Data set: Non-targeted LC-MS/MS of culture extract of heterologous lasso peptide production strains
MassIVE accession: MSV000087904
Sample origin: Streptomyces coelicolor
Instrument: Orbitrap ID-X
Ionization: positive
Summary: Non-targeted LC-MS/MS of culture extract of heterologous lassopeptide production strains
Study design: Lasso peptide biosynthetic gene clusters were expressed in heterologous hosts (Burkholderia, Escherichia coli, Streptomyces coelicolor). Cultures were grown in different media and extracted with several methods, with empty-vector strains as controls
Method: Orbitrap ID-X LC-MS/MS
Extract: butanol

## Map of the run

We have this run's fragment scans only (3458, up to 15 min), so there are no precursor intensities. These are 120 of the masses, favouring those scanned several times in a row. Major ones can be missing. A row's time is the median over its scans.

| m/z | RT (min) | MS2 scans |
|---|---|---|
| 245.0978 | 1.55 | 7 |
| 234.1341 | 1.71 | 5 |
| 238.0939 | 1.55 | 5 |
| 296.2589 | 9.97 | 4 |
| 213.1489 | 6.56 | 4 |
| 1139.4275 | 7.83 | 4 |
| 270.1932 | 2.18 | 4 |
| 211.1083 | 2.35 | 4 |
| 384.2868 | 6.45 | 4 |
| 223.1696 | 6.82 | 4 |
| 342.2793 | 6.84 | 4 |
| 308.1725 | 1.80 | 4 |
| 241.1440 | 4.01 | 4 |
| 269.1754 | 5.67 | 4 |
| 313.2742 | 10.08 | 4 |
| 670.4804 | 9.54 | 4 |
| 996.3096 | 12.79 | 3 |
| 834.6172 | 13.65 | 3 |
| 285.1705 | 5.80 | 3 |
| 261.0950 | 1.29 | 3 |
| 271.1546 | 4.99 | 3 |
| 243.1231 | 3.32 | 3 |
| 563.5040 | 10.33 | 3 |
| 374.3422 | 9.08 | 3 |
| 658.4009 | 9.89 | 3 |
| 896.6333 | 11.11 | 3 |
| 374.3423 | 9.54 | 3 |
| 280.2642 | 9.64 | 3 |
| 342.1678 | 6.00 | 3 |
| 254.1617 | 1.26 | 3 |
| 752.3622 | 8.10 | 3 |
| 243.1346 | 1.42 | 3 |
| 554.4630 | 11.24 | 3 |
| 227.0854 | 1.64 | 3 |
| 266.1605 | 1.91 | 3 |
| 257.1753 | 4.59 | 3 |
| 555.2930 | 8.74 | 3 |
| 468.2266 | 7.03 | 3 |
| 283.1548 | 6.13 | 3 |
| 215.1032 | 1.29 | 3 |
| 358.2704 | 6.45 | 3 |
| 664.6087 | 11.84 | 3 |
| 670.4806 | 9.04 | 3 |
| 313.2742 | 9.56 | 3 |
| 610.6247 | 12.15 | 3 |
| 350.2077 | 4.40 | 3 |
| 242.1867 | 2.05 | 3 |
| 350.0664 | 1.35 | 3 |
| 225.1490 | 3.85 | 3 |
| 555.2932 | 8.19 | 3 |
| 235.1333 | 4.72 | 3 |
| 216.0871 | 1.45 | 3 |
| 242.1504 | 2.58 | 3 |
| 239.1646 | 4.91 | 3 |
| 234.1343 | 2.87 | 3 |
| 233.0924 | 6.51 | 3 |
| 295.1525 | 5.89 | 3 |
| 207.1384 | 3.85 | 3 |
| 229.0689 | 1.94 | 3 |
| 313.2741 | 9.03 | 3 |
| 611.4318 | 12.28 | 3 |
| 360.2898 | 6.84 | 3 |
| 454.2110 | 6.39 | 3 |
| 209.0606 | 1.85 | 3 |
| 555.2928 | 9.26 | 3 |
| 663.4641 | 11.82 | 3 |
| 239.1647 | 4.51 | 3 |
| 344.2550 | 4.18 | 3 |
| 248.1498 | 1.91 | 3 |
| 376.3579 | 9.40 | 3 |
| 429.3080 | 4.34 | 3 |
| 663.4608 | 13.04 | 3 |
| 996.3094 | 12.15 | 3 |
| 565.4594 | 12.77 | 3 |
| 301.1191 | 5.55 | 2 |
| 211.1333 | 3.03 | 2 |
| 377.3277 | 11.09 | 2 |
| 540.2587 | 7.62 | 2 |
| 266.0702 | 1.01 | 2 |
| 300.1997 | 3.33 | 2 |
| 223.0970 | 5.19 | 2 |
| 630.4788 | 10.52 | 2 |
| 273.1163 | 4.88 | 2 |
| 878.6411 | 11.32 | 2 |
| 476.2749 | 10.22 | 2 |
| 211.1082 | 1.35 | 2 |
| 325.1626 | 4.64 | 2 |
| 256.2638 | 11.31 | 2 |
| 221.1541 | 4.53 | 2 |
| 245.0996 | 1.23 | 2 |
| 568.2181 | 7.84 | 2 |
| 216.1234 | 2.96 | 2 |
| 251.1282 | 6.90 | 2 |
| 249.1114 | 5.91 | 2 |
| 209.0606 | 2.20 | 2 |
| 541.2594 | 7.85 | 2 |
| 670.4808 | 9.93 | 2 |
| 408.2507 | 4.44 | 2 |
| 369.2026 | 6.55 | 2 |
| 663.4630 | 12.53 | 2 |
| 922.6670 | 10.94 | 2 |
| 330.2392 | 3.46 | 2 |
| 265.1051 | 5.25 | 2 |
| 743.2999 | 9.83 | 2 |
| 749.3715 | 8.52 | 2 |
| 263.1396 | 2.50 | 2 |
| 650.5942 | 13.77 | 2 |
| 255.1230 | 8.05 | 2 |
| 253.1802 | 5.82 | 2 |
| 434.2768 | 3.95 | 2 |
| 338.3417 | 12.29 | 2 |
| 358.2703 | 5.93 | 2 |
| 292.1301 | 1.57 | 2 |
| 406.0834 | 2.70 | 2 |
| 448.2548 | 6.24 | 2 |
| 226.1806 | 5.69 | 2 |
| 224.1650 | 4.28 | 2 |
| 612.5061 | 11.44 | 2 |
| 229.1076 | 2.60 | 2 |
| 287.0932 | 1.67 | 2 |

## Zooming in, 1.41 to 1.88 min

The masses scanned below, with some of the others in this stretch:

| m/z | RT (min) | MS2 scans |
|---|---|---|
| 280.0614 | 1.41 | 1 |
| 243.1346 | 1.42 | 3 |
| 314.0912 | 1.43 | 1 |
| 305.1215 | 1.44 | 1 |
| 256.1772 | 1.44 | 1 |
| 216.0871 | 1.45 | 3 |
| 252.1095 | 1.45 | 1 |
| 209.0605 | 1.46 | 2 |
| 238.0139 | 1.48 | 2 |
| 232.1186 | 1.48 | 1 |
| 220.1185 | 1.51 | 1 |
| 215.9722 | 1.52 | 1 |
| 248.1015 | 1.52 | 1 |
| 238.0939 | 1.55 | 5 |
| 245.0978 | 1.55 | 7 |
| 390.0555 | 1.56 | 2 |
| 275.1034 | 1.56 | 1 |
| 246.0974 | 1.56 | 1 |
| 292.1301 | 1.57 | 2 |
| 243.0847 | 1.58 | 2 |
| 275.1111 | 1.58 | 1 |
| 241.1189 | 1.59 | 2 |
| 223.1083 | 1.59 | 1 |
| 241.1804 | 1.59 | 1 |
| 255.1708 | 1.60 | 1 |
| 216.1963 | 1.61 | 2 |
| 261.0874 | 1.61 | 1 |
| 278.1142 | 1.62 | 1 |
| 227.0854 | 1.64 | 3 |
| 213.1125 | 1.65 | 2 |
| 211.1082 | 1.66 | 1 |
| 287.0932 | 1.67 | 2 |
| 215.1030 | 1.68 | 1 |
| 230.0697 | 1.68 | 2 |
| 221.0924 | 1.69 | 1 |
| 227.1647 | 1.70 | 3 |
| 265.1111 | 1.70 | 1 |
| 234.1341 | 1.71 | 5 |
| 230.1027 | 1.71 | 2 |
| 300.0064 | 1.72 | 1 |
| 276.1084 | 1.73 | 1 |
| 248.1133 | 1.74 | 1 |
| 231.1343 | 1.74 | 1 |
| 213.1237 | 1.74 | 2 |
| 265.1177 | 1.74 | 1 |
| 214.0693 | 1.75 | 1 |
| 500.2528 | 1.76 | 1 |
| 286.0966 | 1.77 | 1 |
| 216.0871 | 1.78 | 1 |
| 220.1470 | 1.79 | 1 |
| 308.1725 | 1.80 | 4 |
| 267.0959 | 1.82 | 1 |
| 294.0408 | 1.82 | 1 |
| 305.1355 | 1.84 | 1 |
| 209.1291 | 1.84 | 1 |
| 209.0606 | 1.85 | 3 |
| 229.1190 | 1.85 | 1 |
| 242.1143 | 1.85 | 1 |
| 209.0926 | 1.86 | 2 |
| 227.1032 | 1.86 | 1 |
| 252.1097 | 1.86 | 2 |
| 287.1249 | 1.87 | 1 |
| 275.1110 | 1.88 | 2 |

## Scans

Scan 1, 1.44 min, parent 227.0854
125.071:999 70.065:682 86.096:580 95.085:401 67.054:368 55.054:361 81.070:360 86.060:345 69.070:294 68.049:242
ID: Tentative composition C10H15N2O2S+. This ion alone may not settle the call.
Annotated peaks:
  55.054: C4H7+
  67.054: C5H7+
  68.049: C4H6N+
  69.070: C5H9+
  70.065: C4H8N+
  81.070: C6H9+
  86.060: C4H8NO+
  86.096: C5H12N+
  95.085: C7H11+
  125.071: C6H9N2O+

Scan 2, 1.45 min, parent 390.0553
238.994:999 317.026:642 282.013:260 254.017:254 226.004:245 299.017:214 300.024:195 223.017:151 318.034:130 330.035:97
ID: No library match. Candidate ion formulas, none certain: C20H12N3O4S+, score 0.39.

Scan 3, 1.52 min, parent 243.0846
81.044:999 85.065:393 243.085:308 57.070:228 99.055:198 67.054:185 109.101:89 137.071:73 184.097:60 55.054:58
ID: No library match. Formula: undetermined. Small ions: 137.071 C7H9N2O+, 109.101 C8H13+, 99.055 C4H7N2O+, 85.065 C5H9O+, 81.044 C4H5N2+, 67.054 C5H7+, 57.070 C4H9+, 55.054 C4H7+.

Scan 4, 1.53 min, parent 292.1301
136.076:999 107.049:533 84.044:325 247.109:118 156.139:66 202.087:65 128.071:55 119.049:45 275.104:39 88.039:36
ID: The ion is C14H18N3O4+.
Annotated peaks:
  84.044: C4H6NO+
  107.049: C7H7O+
  119.049: C8H7O+
  128.071: C6H10NO2+
  136.076: C8H10NO+
  202.087: C12H12NO2+ (loss of C2H6N2O2)
Candidates for C14H17N3O4 [M+H]+, with the chance of each:
  NC(=O)CCC1NC(=O)C(Cc2ccc(O)cc2)NC1=O (in silico): 0.12
  other: 0.88

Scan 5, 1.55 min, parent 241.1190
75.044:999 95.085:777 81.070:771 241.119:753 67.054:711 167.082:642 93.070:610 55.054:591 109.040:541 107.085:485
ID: Tentative composition C11H17N2O4+.
Annotated peaks:
  55.054: C4H7+
  67.054: C5H7+
  75.044: C3H7O2+
  81.070: C6H9+
  93.070: C7H9+
  95.085: C7H11+
  107.085: C8H11+
  109.040: C5H5N2O+
  167.082: C8H11N2O2+ (loss of C3H6O2)
  241.119: C11H17N2O4+ (precursor)

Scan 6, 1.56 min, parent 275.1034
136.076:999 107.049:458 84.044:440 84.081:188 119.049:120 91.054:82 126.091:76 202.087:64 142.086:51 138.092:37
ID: Tentative composition C14H15N2O4+.
Annotated peaks:
  84.044: C4H6NO+
  84.081: C5H10N+
  91.054: C7H7+
  107.049: C7H7O+
  119.049: C8H7O+
  136.076: C8H10NO+
  202.087: C12H12NO2+ (loss of C2H3NO2)

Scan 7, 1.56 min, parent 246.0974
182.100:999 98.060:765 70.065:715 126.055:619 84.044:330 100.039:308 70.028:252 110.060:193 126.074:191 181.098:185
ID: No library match. Formula: undetermined. Losses from the precursor: C6H10O4 to 100.039, C6H10O5 to 84.044, C6H8O6 to 70.065. Small ions: 126.055 C6H8NO2+, 100.039 C4H6NO2+, 98.060 C5H8NO+, 84.044 C4H6NO+, 70.065 C4H8N+, 70.028 C3H4NO+.

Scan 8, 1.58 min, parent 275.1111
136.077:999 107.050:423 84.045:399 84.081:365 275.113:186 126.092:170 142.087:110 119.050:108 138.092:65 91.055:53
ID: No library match. Formula: undetermined. Small ions: 91.055 C7H7+, 84.081 C5H10N+, 84.045 C4H6NO+.

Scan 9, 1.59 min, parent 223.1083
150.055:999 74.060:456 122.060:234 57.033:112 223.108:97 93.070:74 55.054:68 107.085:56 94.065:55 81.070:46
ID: C11H15N2O3+; most likely C11H14N2O3 as [M+H]+. No structure assigned.
Annotated peaks:
  55.054: C4H7+
  57.033: C3H5O+
  74.060: C3H8NO+
  81.070: C6H9+
  93.070: C7H9+
  94.065: C6H8N+
  107.085: C8H11+
  122.060: C7H8NO+
  150.055: C8H8NO2+ (loss of C3H7NO)
  223.108: C11H15N2O3+ (precursor)

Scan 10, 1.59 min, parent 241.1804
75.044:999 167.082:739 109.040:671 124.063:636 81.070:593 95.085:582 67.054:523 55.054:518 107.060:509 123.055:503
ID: The ion is C14H25O3+.
Annotated peaks:
  55.054: C4H7+
  67.054: C5H7+
  75.044: C3H7O2+
  81.070: C6H9+
  95.085: C7H11+

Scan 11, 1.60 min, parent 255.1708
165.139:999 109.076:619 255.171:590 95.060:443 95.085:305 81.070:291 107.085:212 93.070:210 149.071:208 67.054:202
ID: Tentative composition C13H23N2O3+. This scan alone may not settle the call.
Annotated peaks:
  67.054: C5H7+
  81.070: C6H9+
  93.070: C7H9+
  95.060: C5H7N2+
  95.085: C7H11+
  107.085: C8H11+
  109.076: C6H9N2+
  165.139: C10H17N2+ (loss of C3H6O3)
  255.171: C13H23N2O3+ (precursor)

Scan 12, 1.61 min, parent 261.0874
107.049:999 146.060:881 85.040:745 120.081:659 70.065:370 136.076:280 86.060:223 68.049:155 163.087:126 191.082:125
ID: Tentative composition C13H13N2O4+.
Annotated peaks:
  68.049: C4H6N+
  70.065: C4H8N+
  85.040: C3H5N2O+
  86.060: C4H8NO+
  107.049: C7H7O+
  120.081: C8H10N+
  136.076: C8H10NO+
  146.060: C9H8NO+
  163.087: C9H11N2O+ (loss of C4H2O3)
  191.082: C10H11N2O2+ (loss of C3H2O2)

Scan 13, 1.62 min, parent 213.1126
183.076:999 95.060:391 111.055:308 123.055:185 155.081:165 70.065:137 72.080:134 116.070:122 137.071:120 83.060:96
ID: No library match. Formula: undetermined. Small ions: 155.081 C7H11N2O2+, 137.071 C7H9N2O+, 95.060 C5H7N2+, 83.060 C4H7N2+, 72.080 C4H10N+, 70.065 C4H8N+.

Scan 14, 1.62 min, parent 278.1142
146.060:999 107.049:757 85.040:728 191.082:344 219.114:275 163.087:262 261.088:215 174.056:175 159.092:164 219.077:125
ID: C13H16N3O4+; most likely C13H15N3O4 as [M+H]+. No structure assigned. Class: Carboxylic acids and derivatives.
Annotated peaks:
  85.040: C3H5N2O+
  107.049: C7H7O+
  146.060: C9H8NO+
  159.092: C10H11N2+
  163.087: C9H11N2O+
  174.056: C10H8NO2+
  191.082: C10H11N2O2+ (loss of C3H5NO2)
Candidates for C13H15N3O4 [M+H]+, with the chance of each:
  NC(=O)CC1NC(=O)C(Cc2ccc(O)cc2)NC1=O (in silico): 0.18
  other: 0.82

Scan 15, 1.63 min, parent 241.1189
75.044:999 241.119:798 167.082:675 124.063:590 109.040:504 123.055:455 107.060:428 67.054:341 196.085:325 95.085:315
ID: Tentative composition C11H17N2O4+.
Annotated peaks:
  67.054: C5H7+
  75.044: C3H7O2+
  95.085: C7H11+
  107.060: C6H7N2+
  109.040: C5H5N2O+
  123.055: C6H7N2O+
  124.063: C6H8N2O+•
  167.082: C8H11N2O2+ (loss of C3H6O2)
  196.085: C9H12N2O3+•
  241.119: C11H17N2O4+ (precursor)

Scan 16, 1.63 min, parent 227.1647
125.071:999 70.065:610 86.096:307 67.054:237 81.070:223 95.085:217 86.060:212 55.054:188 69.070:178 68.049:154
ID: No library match. Formula: undetermined. Small ions: 95.085 C7H11+, 81.070 C6H9+, 69.070 C5H9+, 67.054 C5H7+, 55.054 C4H7+.

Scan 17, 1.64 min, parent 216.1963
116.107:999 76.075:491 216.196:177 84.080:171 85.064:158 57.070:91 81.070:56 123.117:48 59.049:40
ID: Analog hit: 4-Hydroxy-1-(2-hydroxyethyl)-2,2,6,6-tetramethylpiperidine | CC1(C)CC(O)CC(C)(C)N1CCO | [M+H]+ | delta +14.0157 | +CH2. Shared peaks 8, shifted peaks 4. Formula C12H25NO2, [M+H]+. Probably one more CH2 (methylated form or homolog); the site is not known. The scaffold is a hypothesis.
Annotated peaks:
  57.070: C4H9+
  59.049: C3H7O+
  76.075: C3H10NO+
  81.070: C6H9+
  84.080: C5H10N+
  85.064: C5H9O+
  116.107: C6H14NO+
  123.117: C9H15+
  216.196: C12H26NO2+ (precursor)

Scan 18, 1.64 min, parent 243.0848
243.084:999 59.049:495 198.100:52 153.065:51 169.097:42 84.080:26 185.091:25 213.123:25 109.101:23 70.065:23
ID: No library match. Candidate ion formulas, none certain: C15H15OS+, score 0.08. Small ions: 84.080 C5H10N+, 59.049 C3H7O+.

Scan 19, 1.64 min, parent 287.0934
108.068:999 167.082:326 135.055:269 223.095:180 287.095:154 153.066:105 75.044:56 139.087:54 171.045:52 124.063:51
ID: Tentative composition C11H20NaO5S+. This ion alone may not settle the call. Some main peaks are unassigned, so the spectrum may be mixed.

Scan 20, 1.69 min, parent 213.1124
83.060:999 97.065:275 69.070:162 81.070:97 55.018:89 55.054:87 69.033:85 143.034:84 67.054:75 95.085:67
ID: The ion is C11H17O4+. Some main peaks are unassigned, so the spectrum may be mixed.

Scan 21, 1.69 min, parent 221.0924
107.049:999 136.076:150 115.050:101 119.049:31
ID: [M+H]+ of C11H12N2O3; probably O=C1CNC(=O)C(Cc2ccc(O)cc2)N1 or a near isomer. Class: Carboxylic acids and derivatives.
Annotated peaks:
  107.049: C7H7O+
  115.050: C4H7N2O2+
  136.076: C8H10NO+ (loss of C3H3NO2)

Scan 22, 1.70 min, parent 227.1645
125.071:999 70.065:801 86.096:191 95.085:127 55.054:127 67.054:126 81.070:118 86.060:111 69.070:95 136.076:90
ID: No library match. Formula: undetermined. Small ions: 95.085 C7H11+, 81.070 C6H9+, 69.070 C5H9+, 67.054 C5H7+, 55.054 C4H7+.

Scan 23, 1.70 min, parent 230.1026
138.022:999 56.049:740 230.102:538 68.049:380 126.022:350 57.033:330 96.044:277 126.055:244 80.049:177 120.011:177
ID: The ion is C10H16NO5+. This scan alone may not settle the call.
Annotated peaks:
  56.049: C3H6N+
  57.033: C3H5O+
  68.049: C4H6N+
  80.049: C5H6N+
  96.044: C5H6NO+
  126.055: C6H8NO2+
  230.102: C10H16NO5+ (precursor)

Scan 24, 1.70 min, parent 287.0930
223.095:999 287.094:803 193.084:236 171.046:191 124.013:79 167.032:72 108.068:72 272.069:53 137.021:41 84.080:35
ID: C11H20NaO5S+; most likely C11H20O5S as [M+Na]+. No structure assigned. This ion alone may not settle the call.
Annotated peaks:
  137.021: C5H6NaO3+
  167.032: C6H8NaO4+
  171.046: C6H12NaO2S+
  193.084: C9H14NaO3+ (loss of C2H6O2S)
  223.095: C10H16NaO4+ (loss of CH4OS)
  287.094: C11H20NaO5S+ (precursor)

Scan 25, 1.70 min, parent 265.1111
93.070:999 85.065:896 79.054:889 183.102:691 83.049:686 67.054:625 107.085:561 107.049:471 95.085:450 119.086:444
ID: Comes out with scan 24, and the two masses fit one molecule, C11H20O5S, as [M+Na]+ there and [M+H]+ here. That would make the ion C11H21O5S+.
Annotated peaks:
  67.054: C5H7+
  79.054: C6H7+
  83.049: C5H7O+
  85.065: C5H9O+
  93.070: C7H9+
  95.085: C7H11+
  107.049: C7H7O+
  107.085: C8H11+
  119.086: C9H11+
  183.102: C10H15O3+

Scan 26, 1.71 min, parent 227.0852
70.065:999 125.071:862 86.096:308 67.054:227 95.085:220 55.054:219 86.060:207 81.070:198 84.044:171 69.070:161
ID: The ion is C10H15N2O2S+. This ion alone may not settle the call.
Annotated peaks:
  55.054: C4H7+
  67.054: C5H7+
  69.070: C5H9+
  70.065: C4H8N+
  81.070: C6H9+
  84.044: C4H6NO+
  86.060: C4H8NO+
  86.096: C5H12N+
  95.085: C7H11+
  125.071: C6H9N2O+

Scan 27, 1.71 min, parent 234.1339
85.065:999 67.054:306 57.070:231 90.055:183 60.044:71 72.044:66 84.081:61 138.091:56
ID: The ion is C10H20NO5+.
Annotated peaks:
  57.070: C4H9+
  60.044: C2H6NO+
  67.054: C5H7+
  72.044: C3H6NO+
  84.081: C5H10N+
  85.065: C5H9O+
  90.055: C3H8NO2+
  138.091: C8H12NO+

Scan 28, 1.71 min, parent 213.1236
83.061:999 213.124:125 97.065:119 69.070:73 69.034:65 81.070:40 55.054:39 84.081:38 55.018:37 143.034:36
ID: Tentative composition C10H17N2O3+.
Annotated peaks:
  69.034: C4H5O+
  69.070: C5H9+
  81.070: C6H9+
  83.061: C4H7N2+
  97.065: C6H9O+
  213.124: C10H17N2O3+ (precursor)

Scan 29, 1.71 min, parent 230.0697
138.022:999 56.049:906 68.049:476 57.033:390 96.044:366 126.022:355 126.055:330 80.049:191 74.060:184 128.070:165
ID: C6H16NO6S+; most likely C6H15NO6S as [M+H]+. No structure assigned.
Annotated peaks:
  56.049: C3H6N+
  57.033: C3H5O+
  68.049: C4H6N+
  74.060: C3H8NO+
  80.049: C5H6N+
  96.044: C5H6NO+
  126.022: C2H8NO3S+
  126.055: C6H8NO2+
  128.070: C6H10NO2+
  138.022: C3H8NO3S+ (loss of C3H8O3)
Candidates for C6H15NO6S [M+H]+, with the chance of each:
  TES, O=S(=O)(O)CCNC(CO)(CO)CO: 0.21
  other: 0.79

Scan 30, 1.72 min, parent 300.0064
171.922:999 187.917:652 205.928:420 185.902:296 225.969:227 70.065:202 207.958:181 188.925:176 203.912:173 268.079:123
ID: Likely inorganic or metal-containing ion.

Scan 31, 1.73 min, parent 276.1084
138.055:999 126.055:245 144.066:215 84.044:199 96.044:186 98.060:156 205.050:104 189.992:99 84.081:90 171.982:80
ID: The ion is C11H18NO7+. Class: Organooxygen compounds.
Annotated peaks:
  84.044: C4H6NO+
  84.081: C5H10N+
  96.044: C5H6NO+
  98.060: C5H8NO+
  126.055: C6H8NO2+
  138.055: C7H8NO2+
  144.066: C6H10NO3+
  205.050: C11H9O4+

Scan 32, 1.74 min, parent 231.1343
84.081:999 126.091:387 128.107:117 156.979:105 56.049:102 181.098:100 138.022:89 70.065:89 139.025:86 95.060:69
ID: Likely N,N'-Diacetyl-lysine, CC(=O)NCCCCC(NC(C)=O)C(=O)O (C10H18N2O4, [M+H]+). Class: Carboxylic acids and derivatives.
Annotated peaks:
  56.049: C3H6N+
  70.065: C4H8N+
  84.081: C5H10N+
  95.060: C5H7N2+
  126.091: C7H12NO+
  128.107: C7H14NO+
  181.098: C9H13N2O2+
Candidates for C10H18N2O4 [M+H]+, with the chance of each:
  N,N'-Diacetyl-lysine, CC(=O)NCCCCC(NC(C)=O)C(=O)O: 0.71
  other: 0.29

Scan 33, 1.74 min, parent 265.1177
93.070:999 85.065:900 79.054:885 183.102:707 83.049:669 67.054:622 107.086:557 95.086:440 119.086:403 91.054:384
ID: Tentative composition C13H17N2O4+. This scan alone may not settle the call.
Annotated peaks:
  67.054: C5H7+
  79.054: C6H7+
  83.049: C5H7O+
  85.065: C5H9O+
  91.054: C7H7+
  93.070: C7H9+
  95.086: C7H11+
  107.086: C8H11+
  119.086: C9H11+
  183.102: C10H15O3+ (loss of C3H2N2O)
Candidates for C13H16N2O4 [M+H]+, with the chance of each:
  CC(O)C1NC(=O)C(Cc2ccc(O)cc2)NC1=O: 0.32
  other: 0.68

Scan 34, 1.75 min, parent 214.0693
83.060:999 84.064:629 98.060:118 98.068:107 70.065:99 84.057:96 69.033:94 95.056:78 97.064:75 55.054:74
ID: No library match. Formula: undetermined. Small ions: 98.060 C5H8NO+, 83.060 C4H7N2+, 70.065 C4H8N+, 69.033 C4H5O+, 55.054 C4H7+.

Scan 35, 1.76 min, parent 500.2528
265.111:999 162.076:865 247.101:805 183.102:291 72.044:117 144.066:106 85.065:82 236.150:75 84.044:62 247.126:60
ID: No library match. Candidate ion formulas, none certain: C21H42NO10S+, score 0.22. Small ions: 162.076 C6H12NO4+, 144.066 C6H10NO3+, 85.065 C5H9O+, 84.044 C4H6NO+, 72.044 C3H6NO+.

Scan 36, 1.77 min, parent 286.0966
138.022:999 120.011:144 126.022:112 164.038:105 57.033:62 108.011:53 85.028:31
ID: Tentative composition C9H20NO7S+.
Annotated peaks:
  57.033: C3H5O+
  108.011: C2H6NO2S+
  120.011: C3H6NO2S+
  126.022: C2H8NO3S+
  138.022: C3H8NO3S+
  164.038: C5H10NO3S+
Candidates for C9H19NO7S [M+H]+, with the chance of each:
  O=S(=O)(O)CCNCC(O)COCOCC1CO1: 0.14
  other: 0.86

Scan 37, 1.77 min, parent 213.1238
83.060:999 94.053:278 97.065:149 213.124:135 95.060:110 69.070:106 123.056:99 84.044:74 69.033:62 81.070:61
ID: Tentative composition C10H17N2O3+.
Annotated peaks:
  69.033: C4H5O+
  69.070: C5H9+
  81.070: C6H9+
  83.060: C4H7N2+
  84.044: C4H6NO+
  94.053: C5H6N2+•
  95.060: C5H7N2+
  97.065: C6H9O+
  123.056: C6H7N2O+ (loss of C4H10O2)
  213.124: C10H17N2O3+ (precursor)

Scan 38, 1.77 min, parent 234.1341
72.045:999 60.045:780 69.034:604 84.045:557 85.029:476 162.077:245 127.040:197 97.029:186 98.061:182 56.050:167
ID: C10H20NO5+; most likely C10H19NO5 as [M+H]+. No structure assigned.
Annotated peaks:
  56.050: C3H6N+
  60.045: C2H6NO+
  69.034: C4H5O+
  72.045: C3H6NO+
  84.045: C4H6NO+
  85.029: C4H5O2+
  97.029: C5H5O2+
  98.061: C5H8NO+
  127.040: C6H7O3+
Candidates for C10H19NO5 [M+H]+, with the chance of each:
  C=CCCOC1OC(CO)C(O)C(O)C1N (in silico): 0.07
  NC1C(OC2CCC2)OC(CO)C(O)C1O (in silico): 0.03
  other: 0.90

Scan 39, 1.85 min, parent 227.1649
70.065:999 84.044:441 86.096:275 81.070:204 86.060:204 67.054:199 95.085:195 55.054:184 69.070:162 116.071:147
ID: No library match. Formula: undetermined. Small ions: 95.085 C7H11+, 81.070 C6H9+, 69.070 C5H9+, 67.054 C5H7+, 55.054 C4H7+.

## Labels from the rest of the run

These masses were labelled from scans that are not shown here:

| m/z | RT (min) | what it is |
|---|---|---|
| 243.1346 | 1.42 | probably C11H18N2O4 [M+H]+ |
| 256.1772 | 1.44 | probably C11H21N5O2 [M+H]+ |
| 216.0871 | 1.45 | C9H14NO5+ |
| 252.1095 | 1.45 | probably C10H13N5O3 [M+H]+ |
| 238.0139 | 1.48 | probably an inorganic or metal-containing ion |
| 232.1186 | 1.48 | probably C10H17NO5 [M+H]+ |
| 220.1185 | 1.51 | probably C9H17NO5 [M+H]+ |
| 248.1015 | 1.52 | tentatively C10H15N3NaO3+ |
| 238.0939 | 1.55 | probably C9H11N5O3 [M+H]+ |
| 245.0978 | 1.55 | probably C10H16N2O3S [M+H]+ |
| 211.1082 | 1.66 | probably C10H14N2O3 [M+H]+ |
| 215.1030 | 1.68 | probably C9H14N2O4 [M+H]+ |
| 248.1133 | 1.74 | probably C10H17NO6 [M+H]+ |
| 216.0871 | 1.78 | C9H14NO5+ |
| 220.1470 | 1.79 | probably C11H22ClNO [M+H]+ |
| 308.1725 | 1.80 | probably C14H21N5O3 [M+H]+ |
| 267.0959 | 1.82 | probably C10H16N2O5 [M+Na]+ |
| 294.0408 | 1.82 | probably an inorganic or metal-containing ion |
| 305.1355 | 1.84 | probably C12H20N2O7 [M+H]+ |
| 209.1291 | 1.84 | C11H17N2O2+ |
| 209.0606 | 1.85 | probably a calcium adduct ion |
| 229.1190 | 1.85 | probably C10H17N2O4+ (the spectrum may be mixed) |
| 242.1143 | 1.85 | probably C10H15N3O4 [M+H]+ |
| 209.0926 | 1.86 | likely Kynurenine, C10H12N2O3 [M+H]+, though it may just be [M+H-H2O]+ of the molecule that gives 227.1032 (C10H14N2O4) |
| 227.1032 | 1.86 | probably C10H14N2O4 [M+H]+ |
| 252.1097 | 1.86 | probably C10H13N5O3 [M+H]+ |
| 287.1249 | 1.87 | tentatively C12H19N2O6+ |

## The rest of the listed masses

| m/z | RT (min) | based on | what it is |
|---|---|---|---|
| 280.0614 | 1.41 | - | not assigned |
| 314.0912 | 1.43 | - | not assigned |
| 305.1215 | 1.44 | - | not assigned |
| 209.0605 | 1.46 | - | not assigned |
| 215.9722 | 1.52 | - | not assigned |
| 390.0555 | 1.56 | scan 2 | not assigned |
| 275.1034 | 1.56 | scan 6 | tentatively C14H15N2O4+ |
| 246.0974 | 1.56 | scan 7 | not assigned |
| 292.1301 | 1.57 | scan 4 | C14H18N3O4+ |
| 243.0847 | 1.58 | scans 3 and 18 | not assigned |
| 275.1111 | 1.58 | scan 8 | not assigned |
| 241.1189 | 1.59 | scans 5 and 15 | tentatively C11H17N2O4+ |
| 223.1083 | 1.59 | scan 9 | probably C11H14N2O3 [M+H]+ |
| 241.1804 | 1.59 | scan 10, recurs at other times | C14H25O3+ (perhaps background, or a peak's tail) |
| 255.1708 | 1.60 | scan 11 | tentatively C13H23N2O3+ |
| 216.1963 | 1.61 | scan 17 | probably C12H25NO2 [M+H]+ |
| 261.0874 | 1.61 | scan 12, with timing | probably [M+H-NH3]+ of the molecule that gives 278.1142 (C13H15N3O4) |
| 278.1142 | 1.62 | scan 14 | probably C13H15N3O4 [M+H]+ |
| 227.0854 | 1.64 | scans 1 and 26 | tentatively C10H15N2O2S+ |
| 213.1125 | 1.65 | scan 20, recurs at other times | probably C11H17O4+ (the spectrum may be mixed) (perhaps background, or a peak's tail) |
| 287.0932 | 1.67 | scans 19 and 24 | probably C11H20O5S [M+Na]+ |
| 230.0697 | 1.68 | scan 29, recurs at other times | probably C6H15NO6S [M+H]+ (perhaps background, or a peak's tail) |
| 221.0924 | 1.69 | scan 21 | likely O=C1CNC(=O)C(Cc2ccc(O)cc2)N1 or an isomer, C11H12N2O3 [M+H]+ |
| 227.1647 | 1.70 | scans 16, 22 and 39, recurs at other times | not assigned (perhaps background, or a peak's tail) |
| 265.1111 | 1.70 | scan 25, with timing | probably [M+H]+ of the molecule that gives 287.0932 (C11H20O5S) |
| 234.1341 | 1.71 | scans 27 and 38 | probably C10H19NO5 [M+H]+ |
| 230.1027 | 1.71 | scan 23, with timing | probably [M+H-H2O]+ of the molecule that gives 248.1133 (C10H17NO6) |
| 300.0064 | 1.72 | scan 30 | probably an inorganic or metal-containing ion |
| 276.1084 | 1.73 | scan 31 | C11H18NO7+ |
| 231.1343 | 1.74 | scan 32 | likely N,N'-Diacetyl-lysine, C10H18N2O4 [M+H]+ |
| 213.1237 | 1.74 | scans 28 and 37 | tentatively C10H17N2O3+ |
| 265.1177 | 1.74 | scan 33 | tentatively C13H17N2O4+ |
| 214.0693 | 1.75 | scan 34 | not assigned |
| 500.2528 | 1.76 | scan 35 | not assigned |
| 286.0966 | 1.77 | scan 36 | tentatively C9H20NO7S+ |
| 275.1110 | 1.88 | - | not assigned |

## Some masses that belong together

- At 1.62 min, 2 masses probably come from one molecule, C13H15N3O4: 278.1142 [M+H]+ and 261.0874 [M+H-NH3]+.
- At 1.67 min, 2 masses probably come from one molecule, C11H20O5S: 287.0932 [M+Na]+ and 265.1111 [M+H]+.
- At 1.74 min, 2 masses probably come from one molecule, C10H17NO6: 248.1133 [M+H]+ and 230.1027 [M+H-H2O]+.